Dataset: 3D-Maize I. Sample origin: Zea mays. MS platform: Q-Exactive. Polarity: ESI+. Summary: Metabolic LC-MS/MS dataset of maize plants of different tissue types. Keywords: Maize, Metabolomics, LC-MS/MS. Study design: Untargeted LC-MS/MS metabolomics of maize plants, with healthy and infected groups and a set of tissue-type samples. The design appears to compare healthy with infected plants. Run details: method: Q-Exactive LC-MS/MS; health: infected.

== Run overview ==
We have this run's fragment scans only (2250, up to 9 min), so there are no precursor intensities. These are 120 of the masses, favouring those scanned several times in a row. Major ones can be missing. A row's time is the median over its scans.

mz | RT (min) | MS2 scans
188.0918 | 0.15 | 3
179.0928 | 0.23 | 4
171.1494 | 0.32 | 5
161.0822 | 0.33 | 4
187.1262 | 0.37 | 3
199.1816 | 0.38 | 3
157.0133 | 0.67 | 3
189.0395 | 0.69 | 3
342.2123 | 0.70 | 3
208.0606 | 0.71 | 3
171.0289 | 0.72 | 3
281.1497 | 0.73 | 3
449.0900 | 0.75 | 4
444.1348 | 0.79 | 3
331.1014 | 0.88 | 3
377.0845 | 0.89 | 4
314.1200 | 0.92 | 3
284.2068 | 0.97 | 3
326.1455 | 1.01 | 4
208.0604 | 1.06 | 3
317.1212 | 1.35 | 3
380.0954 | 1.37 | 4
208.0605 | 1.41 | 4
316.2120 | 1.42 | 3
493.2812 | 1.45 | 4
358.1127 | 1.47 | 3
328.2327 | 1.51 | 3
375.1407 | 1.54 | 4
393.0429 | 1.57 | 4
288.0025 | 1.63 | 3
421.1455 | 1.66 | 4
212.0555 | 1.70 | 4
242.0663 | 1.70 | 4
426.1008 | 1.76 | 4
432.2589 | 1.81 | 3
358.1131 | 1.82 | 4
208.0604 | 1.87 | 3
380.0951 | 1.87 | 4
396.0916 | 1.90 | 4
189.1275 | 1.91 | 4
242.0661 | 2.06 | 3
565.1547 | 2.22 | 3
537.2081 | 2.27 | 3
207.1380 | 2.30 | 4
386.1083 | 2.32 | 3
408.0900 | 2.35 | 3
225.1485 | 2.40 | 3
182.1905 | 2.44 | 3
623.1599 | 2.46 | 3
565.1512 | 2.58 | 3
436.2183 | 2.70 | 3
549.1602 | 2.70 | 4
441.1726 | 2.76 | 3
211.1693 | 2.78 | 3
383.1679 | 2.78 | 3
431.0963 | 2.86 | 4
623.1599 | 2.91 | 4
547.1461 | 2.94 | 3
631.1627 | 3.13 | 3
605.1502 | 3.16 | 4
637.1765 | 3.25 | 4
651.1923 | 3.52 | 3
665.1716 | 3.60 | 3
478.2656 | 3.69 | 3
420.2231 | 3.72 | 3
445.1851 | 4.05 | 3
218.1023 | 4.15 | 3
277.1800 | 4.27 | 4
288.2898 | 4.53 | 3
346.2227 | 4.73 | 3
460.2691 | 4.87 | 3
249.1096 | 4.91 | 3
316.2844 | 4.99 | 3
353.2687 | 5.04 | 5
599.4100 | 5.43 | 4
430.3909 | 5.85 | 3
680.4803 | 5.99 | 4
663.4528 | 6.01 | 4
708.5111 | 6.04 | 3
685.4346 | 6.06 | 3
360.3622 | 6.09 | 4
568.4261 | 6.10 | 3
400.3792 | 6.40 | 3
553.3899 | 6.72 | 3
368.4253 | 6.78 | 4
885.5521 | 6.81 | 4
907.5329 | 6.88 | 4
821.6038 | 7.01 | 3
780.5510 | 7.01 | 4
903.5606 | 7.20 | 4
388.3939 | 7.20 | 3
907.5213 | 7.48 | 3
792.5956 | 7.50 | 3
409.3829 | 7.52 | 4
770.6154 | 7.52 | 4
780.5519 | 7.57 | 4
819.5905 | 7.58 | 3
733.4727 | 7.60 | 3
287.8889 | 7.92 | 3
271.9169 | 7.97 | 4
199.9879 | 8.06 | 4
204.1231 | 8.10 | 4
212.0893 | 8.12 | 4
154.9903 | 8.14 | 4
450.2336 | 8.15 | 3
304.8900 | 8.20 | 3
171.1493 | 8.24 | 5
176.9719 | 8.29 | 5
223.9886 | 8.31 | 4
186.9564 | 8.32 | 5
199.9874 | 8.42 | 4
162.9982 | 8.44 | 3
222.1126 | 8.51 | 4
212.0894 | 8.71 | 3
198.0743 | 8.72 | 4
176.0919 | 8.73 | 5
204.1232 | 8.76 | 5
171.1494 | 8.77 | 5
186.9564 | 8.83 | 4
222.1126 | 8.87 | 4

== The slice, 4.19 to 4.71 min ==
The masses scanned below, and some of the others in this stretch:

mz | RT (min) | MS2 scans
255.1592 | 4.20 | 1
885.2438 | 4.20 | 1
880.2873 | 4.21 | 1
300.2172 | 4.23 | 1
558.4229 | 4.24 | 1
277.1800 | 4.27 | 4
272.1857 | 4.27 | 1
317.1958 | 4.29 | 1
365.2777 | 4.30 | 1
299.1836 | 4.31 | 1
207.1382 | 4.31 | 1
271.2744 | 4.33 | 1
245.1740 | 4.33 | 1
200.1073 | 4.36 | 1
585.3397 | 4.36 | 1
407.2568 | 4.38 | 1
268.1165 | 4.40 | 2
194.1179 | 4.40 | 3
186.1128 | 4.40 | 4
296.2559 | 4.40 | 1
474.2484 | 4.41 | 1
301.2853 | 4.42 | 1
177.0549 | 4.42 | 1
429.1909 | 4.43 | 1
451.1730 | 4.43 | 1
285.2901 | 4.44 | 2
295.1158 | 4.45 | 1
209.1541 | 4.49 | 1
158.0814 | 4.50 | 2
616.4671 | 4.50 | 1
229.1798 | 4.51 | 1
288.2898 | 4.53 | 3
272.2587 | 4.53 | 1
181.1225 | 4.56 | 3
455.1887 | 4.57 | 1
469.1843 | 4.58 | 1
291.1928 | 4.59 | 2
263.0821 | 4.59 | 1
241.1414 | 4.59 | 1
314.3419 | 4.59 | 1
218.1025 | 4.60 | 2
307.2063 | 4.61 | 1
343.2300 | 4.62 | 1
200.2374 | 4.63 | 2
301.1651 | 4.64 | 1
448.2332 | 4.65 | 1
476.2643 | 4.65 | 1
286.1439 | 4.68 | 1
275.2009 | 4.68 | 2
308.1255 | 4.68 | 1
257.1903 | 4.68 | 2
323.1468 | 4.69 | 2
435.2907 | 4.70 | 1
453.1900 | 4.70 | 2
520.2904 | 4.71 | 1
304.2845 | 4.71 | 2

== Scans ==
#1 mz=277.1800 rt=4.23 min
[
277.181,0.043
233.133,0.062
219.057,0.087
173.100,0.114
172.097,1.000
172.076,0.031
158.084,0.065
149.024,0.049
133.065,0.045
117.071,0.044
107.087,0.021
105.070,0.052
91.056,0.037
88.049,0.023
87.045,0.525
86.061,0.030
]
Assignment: Tentative composition C17H25O3+. This scan alone may not settle the call.

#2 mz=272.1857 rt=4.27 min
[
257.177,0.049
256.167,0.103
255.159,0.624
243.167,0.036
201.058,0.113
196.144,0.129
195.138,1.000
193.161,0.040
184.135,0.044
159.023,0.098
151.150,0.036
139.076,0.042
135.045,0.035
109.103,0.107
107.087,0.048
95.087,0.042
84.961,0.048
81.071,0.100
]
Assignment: Neutral losses: NH3 to 255.159. Likely formula C14H22O4 ([M+NH4]+, ion C14H26NO4+). This scan alone may not settle the call. (p = 0.92)

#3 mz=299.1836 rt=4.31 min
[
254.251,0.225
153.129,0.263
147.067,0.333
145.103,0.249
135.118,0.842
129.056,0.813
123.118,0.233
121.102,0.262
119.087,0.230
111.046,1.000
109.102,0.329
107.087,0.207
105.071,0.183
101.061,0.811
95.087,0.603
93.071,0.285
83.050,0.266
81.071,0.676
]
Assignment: Tentative composition C16H27O5+. Another ion of the same compound would help confirm this.

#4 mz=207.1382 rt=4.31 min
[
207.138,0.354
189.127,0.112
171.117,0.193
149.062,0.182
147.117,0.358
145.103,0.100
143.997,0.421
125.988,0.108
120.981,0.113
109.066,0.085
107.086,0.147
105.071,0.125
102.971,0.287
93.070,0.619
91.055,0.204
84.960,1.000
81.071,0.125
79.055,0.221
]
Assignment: Neutral losses: H2O to 189.127, 2 H2O to 171.117, C2H4O2 to 147.117. Composition C13H19O2+; not identified further.

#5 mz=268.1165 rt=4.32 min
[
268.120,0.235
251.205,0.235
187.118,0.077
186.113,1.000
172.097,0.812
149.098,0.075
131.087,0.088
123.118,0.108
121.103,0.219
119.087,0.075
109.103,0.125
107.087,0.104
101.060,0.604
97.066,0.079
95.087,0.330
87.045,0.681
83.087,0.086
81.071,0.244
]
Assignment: Tentative composition C11H19NNaO5+. Another ion of the same compound would help confirm this. (p = 0.59)

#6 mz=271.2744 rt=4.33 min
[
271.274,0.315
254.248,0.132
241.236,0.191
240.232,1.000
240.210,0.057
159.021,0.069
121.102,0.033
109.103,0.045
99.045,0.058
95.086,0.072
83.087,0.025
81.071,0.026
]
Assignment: Neutral losses: NH3 to 254.248, CH5N to 240.232. Tentatively putrescine-C12:0, CCCCCCCCCCCC(=O)NCCCCN or a related isomer (C16H34N2O, [M+H]+). This scan alone may not settle the call. (p = 0.52)

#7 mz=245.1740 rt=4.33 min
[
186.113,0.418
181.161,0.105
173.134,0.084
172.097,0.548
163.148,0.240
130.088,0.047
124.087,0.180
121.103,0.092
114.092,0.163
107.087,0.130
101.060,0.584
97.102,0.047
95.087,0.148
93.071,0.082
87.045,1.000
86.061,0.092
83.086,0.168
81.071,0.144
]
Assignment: Tentative composition C13H25O4+. Another ion of the same compound would help confirm this. (p = 0.68)

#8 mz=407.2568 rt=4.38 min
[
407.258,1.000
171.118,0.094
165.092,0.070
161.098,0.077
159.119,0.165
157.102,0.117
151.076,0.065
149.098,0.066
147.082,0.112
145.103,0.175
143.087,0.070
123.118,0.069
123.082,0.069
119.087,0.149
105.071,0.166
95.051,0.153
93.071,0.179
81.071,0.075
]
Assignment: Small ions: 171.118 C13H15+, 151.076 C9H11O2+, 143.087 C11H11+. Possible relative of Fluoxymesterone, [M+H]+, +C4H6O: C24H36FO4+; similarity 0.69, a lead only.

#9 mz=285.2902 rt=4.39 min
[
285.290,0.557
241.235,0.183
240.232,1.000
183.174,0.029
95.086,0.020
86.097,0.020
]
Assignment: Neutral losses: C2H7N to 240.232. Likely N-[3-(Dimethylamino)propyl]dodecanamide, CCCCCCCCCCCC(=O)NCCCN(C)C or a close isomer (C17H36N2O, [M+H]+). (p = 0.90)

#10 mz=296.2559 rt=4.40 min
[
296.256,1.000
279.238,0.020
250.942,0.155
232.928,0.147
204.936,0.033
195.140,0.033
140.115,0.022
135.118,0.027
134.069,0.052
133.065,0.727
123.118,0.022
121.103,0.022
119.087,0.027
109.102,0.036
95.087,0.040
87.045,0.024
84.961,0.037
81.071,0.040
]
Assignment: Tentative composition C16H35NNaO2+. Another ion of the same compound would help confirm this.

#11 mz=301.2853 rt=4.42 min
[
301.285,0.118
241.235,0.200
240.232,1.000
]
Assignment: Likely lauramidopropyl dimethylamine oxide, CCCCCCCCCCCC(=O)NCCC[N+](C)(C)[O-] or a close isomer (C17H36N2O2, [M+H]+). (p = 0.76)

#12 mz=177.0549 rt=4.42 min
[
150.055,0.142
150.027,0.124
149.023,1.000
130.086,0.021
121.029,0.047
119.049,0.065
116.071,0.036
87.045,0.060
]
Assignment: Neutral losses: C2H4 to 149.023. Tentative composition C10H9O3+. (p = 0.69).
Chance of each structure for C10H10O4 [M+H-H2O]+: 0.15 Monoethyl phthalate, CCOC(=O)c1ccccc1C(=O)O; 0.85 other

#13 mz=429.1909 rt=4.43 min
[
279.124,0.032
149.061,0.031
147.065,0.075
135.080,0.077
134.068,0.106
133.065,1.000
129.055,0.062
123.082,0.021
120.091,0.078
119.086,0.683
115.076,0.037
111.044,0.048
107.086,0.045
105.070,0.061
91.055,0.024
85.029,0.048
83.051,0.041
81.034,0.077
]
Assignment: Tentative composition C24H29O7+. (p = 0.88)

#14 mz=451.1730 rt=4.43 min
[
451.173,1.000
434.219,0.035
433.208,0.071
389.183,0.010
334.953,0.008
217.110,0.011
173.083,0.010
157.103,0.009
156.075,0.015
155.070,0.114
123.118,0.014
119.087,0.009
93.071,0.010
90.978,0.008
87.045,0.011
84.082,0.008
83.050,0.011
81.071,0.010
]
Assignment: Tentative composition C24H28NaO7+. Another ion of the same compound would help confirm this.

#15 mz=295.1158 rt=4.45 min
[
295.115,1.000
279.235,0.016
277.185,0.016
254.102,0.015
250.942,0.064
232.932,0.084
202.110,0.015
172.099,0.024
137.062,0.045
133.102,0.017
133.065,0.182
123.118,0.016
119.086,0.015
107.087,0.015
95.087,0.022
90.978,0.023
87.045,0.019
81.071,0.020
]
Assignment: Tentative composition C13H20NaO6+. Another ion of the same compound would help confirm this.

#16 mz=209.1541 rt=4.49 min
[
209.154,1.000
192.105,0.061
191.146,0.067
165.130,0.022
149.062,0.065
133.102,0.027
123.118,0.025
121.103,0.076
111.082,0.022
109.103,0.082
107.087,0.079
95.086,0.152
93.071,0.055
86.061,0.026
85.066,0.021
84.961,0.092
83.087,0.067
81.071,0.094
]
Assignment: Peaks explained: 133.102 C10H13+, 95.086 C7H11+. Composition C13H21O2+; not identified further.

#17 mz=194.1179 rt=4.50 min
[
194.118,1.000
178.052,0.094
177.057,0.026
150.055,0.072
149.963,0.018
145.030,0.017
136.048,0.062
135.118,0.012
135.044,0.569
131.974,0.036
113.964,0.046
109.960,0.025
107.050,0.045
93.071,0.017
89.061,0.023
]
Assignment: Neutral losses: C3H9N to 135.044. Likely formula C11H15NO2 ([M+H]+, ion C11H16NO2+). (p = 0.72)

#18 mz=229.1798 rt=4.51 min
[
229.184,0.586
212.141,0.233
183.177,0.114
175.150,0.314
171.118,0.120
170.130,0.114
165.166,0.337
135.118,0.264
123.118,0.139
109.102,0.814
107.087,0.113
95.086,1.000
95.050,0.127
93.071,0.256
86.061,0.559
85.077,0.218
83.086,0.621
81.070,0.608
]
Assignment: Small ions: 109.102 C8H13+, 95.086 C7H11+, 83.086 C6H11+, 81.070 C6H9+.

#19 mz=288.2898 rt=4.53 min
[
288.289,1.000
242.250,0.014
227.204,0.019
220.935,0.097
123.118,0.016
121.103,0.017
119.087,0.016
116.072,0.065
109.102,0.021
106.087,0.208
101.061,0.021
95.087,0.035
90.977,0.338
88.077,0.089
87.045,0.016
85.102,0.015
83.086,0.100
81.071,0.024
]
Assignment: Peaks explained: 109.102 C8H13+, 101.061 C5H9O2+, 87.045 C4H7O2+, 85.102 C6H13+, 83.086 C6H11+, 81.071 C6H9+. Composition C17H38NO2+; not identified further.

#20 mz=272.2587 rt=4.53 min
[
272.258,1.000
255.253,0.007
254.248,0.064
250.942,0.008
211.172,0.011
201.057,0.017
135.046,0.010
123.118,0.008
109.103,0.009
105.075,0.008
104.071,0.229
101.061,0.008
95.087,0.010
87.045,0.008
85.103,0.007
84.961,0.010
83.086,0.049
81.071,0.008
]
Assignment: Neutral losses: H2O to 254.248. Composition C16H34NO2+; not identified further. This scan alone may not settle the call. (p = 0.98)

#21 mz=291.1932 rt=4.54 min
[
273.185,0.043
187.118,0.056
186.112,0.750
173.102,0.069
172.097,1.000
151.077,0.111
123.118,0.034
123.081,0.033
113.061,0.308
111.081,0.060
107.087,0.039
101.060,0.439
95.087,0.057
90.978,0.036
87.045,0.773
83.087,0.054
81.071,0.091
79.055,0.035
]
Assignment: Tentative composition C16H28NaO3+. Another ion of the same compound would help confirm this. Much of the strong signal is not assigned to this ion.

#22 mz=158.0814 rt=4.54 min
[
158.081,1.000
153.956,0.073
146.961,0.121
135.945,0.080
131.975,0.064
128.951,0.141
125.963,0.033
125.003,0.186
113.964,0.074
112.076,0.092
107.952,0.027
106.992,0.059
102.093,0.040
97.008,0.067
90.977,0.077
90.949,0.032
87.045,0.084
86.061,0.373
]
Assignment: Neutral losses: CH2O2 to 112.076. Composition C7H12NO3+; not identified further. Another ion of the same compound would help confirm this.

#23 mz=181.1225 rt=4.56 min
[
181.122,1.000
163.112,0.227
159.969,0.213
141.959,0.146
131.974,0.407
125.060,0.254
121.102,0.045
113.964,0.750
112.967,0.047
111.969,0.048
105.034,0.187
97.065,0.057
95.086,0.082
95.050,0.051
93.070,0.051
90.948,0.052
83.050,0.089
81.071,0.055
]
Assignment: Neutral losses: H2O to 163.112, C4H8 to 125.060. Composition C11H17O2+; not identified further. This scan alone may not settle the call. Much of the strong signal is not assigned to this ion.

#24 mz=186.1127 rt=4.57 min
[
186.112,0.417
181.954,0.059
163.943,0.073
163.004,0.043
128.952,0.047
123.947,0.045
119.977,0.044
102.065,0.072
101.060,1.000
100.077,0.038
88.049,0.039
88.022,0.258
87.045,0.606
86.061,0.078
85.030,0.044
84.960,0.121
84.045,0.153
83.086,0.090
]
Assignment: Fragments: 101.060 C5H9O2+, 87.045 C4H7O2+, 86.061 C4H8NO+, 84.045 C4H6NO+, 83.086 C6H11+. Tentative composition C9H16NO3+. (p = 0.78)

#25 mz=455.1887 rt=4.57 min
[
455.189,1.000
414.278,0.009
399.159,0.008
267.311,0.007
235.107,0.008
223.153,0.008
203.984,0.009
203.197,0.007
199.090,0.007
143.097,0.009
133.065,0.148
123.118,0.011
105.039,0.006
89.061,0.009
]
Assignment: Tentatively 1,4,7,14,17,20-hexaoxacyclohexacosane-8,13,21,26-tetrone, O=C1CCCCC(=O)OCCOCCOC(=O)CCCCC(=O)OCCOCCO1 (C20H32O10, [M+Na]+). Another ion of the same compound would help confirm this. (p = 0.61)

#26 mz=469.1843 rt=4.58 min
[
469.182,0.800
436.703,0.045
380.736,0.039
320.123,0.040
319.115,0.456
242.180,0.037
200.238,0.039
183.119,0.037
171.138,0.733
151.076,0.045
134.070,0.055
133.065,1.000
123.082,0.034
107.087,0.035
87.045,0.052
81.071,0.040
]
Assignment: Tentative composition C24H30NaO8+. This scan alone may not settle the call. (p = 0.83)

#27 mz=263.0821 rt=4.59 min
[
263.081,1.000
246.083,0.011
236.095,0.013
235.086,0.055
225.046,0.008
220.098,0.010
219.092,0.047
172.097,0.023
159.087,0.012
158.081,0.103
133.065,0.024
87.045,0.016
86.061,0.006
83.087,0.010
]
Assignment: Neutral losses: CO2 to 219.092.

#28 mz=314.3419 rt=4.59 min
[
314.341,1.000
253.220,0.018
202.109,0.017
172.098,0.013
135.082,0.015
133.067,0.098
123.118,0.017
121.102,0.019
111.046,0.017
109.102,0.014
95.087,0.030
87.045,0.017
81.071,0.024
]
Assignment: Tentative composition C20H44NO+. This scan alone may not settle the call.

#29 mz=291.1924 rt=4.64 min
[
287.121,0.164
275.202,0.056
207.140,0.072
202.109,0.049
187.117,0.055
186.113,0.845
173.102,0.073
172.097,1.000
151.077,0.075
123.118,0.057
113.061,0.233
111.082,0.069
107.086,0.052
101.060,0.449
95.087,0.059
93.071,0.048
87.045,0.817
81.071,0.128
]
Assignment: Small ions: 107.086 C8H11+, 101.060 C5H9O2+, 87.045 C4H7O2+.

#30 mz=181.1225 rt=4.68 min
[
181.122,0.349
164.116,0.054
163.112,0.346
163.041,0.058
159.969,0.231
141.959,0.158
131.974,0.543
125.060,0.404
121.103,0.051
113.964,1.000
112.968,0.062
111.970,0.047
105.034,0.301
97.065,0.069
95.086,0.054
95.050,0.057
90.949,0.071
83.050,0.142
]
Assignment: Neutral losses: H2O to 163.112, C4H8 to 125.060. Composition C11H17O2+; not identified further. This scan alone may not settle the call. Much of the strong signal is not assigned to this ion.

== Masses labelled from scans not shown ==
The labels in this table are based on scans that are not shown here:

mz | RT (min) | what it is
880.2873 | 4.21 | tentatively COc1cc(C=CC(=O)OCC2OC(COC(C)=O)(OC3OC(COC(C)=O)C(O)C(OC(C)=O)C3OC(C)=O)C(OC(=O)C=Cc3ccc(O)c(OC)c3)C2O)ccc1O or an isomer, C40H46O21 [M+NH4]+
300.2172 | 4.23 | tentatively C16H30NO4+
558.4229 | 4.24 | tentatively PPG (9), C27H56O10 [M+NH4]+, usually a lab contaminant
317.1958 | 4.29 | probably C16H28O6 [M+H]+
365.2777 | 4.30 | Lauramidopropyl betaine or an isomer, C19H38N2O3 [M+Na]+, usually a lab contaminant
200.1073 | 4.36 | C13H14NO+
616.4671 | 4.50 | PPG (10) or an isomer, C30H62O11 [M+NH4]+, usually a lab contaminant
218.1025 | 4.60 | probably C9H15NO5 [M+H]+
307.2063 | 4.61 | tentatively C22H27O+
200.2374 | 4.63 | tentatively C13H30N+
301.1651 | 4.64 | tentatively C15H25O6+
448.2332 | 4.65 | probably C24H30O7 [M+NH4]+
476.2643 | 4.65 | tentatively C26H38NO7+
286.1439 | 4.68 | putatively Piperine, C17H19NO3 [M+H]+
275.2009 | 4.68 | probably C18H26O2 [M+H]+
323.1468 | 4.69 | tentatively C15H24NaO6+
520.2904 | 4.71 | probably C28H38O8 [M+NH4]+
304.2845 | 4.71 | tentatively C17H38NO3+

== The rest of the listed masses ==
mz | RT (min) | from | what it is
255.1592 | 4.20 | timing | probably [M+H]+ of the molecule that gives 272.1857 (C14H22O4)
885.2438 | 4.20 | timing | probably [M+Na]+ of the molecule that gives 880.2873 (C40H46O21)
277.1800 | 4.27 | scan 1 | tentatively C17H25O3+
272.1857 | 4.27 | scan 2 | probably C14H22O4 [M+NH4]+
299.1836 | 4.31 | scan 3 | tentatively C16H27O5+
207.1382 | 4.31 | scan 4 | probably C13H19O2+
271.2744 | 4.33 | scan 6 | tentatively putrescine-C12:0 or an isomer, C16H34N2O [M+H]+
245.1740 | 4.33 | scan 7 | tentatively C13H25O4+
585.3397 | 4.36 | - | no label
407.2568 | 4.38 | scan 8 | no label
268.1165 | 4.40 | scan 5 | tentatively C11H19NNaO5+
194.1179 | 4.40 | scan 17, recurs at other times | probably C11H15NO2 [M+H]+ (perhaps background, or a peak's tail)
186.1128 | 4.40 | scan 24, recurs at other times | tentatively C9H16NO3+ (perhaps background, or a peak's tail)
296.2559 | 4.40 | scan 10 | tentatively C16H35NNaO2+
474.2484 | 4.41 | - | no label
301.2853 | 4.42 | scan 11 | likely lauramidopropyl dimethylamine oxide or an isomer, C17H36N2O2 [M+H]+, usually a lab contaminant
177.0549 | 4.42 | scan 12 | tentatively C10H9O3+
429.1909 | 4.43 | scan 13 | tentatively C24H29O7+
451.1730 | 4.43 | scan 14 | tentatively C24H28NaO7+
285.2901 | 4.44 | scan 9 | likely N-[3-(Dimethylamino)propyl]dodecanamide or an isomer, C17H36N2O [M+H]+, usually a lab contaminant
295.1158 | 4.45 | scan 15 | tentatively C13H20NaO6+
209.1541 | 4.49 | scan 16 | probably C13H21O2+
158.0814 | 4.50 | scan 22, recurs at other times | probably C7H12NO3+ (perhaps background, or a peak's tail)
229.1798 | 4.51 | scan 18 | no label
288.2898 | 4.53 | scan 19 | probably C17H38NO2+
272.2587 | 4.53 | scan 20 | probably C16H34NO2+
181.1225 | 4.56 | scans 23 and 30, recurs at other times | probably C11H17O2+ (the spectrum may be mixed) (perhaps background, or a peak's tail)
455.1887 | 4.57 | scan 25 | tentatively 1,4,7,14,17,20-hexaoxacyclohexacosane-8,13,21,26-tetrone, C20H32O10 [M+Na]+, usually a lab contaminant
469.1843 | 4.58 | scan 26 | tentatively C24H30NaO8+
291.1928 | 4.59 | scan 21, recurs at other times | tentatively C16H28NaO3+ (the spectrum may be mixed) (perhaps background, or a peak's tail)
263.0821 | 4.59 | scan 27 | no label
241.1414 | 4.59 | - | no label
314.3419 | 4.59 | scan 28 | tentatively C20H44NO+
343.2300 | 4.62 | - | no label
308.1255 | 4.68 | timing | probably [M+Na]+ of the molecule that gives 286.1439 (putatively Piperine)
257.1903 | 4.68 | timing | probably [M+H-H2O]+ of the molecule that gives 275.2009 (C18H26O2)
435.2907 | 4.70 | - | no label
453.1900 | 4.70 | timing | probably [M+Na]+ of the molecule that gives 448.2332 (C24H30O7)

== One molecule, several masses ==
- At 4.21 min, 2 masses probably come from one molecule, tentatively COc1cc(C=CC(=O)OCC2OC(COC(C)=O)(OC3OC(COC(C)=O)C(O)C(OC(C)=O)C3OC(C)=O)C(OC(=O)C=Cc3ccc(O)c(OC)c3)C2O)ccc1O or an isomer (C40H46O21): 880.2873 [M+NH4]+ and 885.2438 [M+Na]+.
- At 4.27 min, 2 masses probably come from one molecule, C14H22O4: 272.1857 [M+NH4]+ and 255.1592 [M+H]+.
- At 4.65 min, 2 masses probably come from one molecule, C24H30O7: 448.2332 [M+NH4]+ and 453.1900 [M+Na]+.
- At 4.68 min, 2 masses probably come from one molecule, putatively Piperine (C17H19NO3): 286.1439 [M+H]+ and 308.1255 [M+Na]+.
- At 4.68 min, 2 masses probably come from one molecule, C18H26O2: 275.2009 [M+H]+ and 257.1903 [M+H-H2O]+.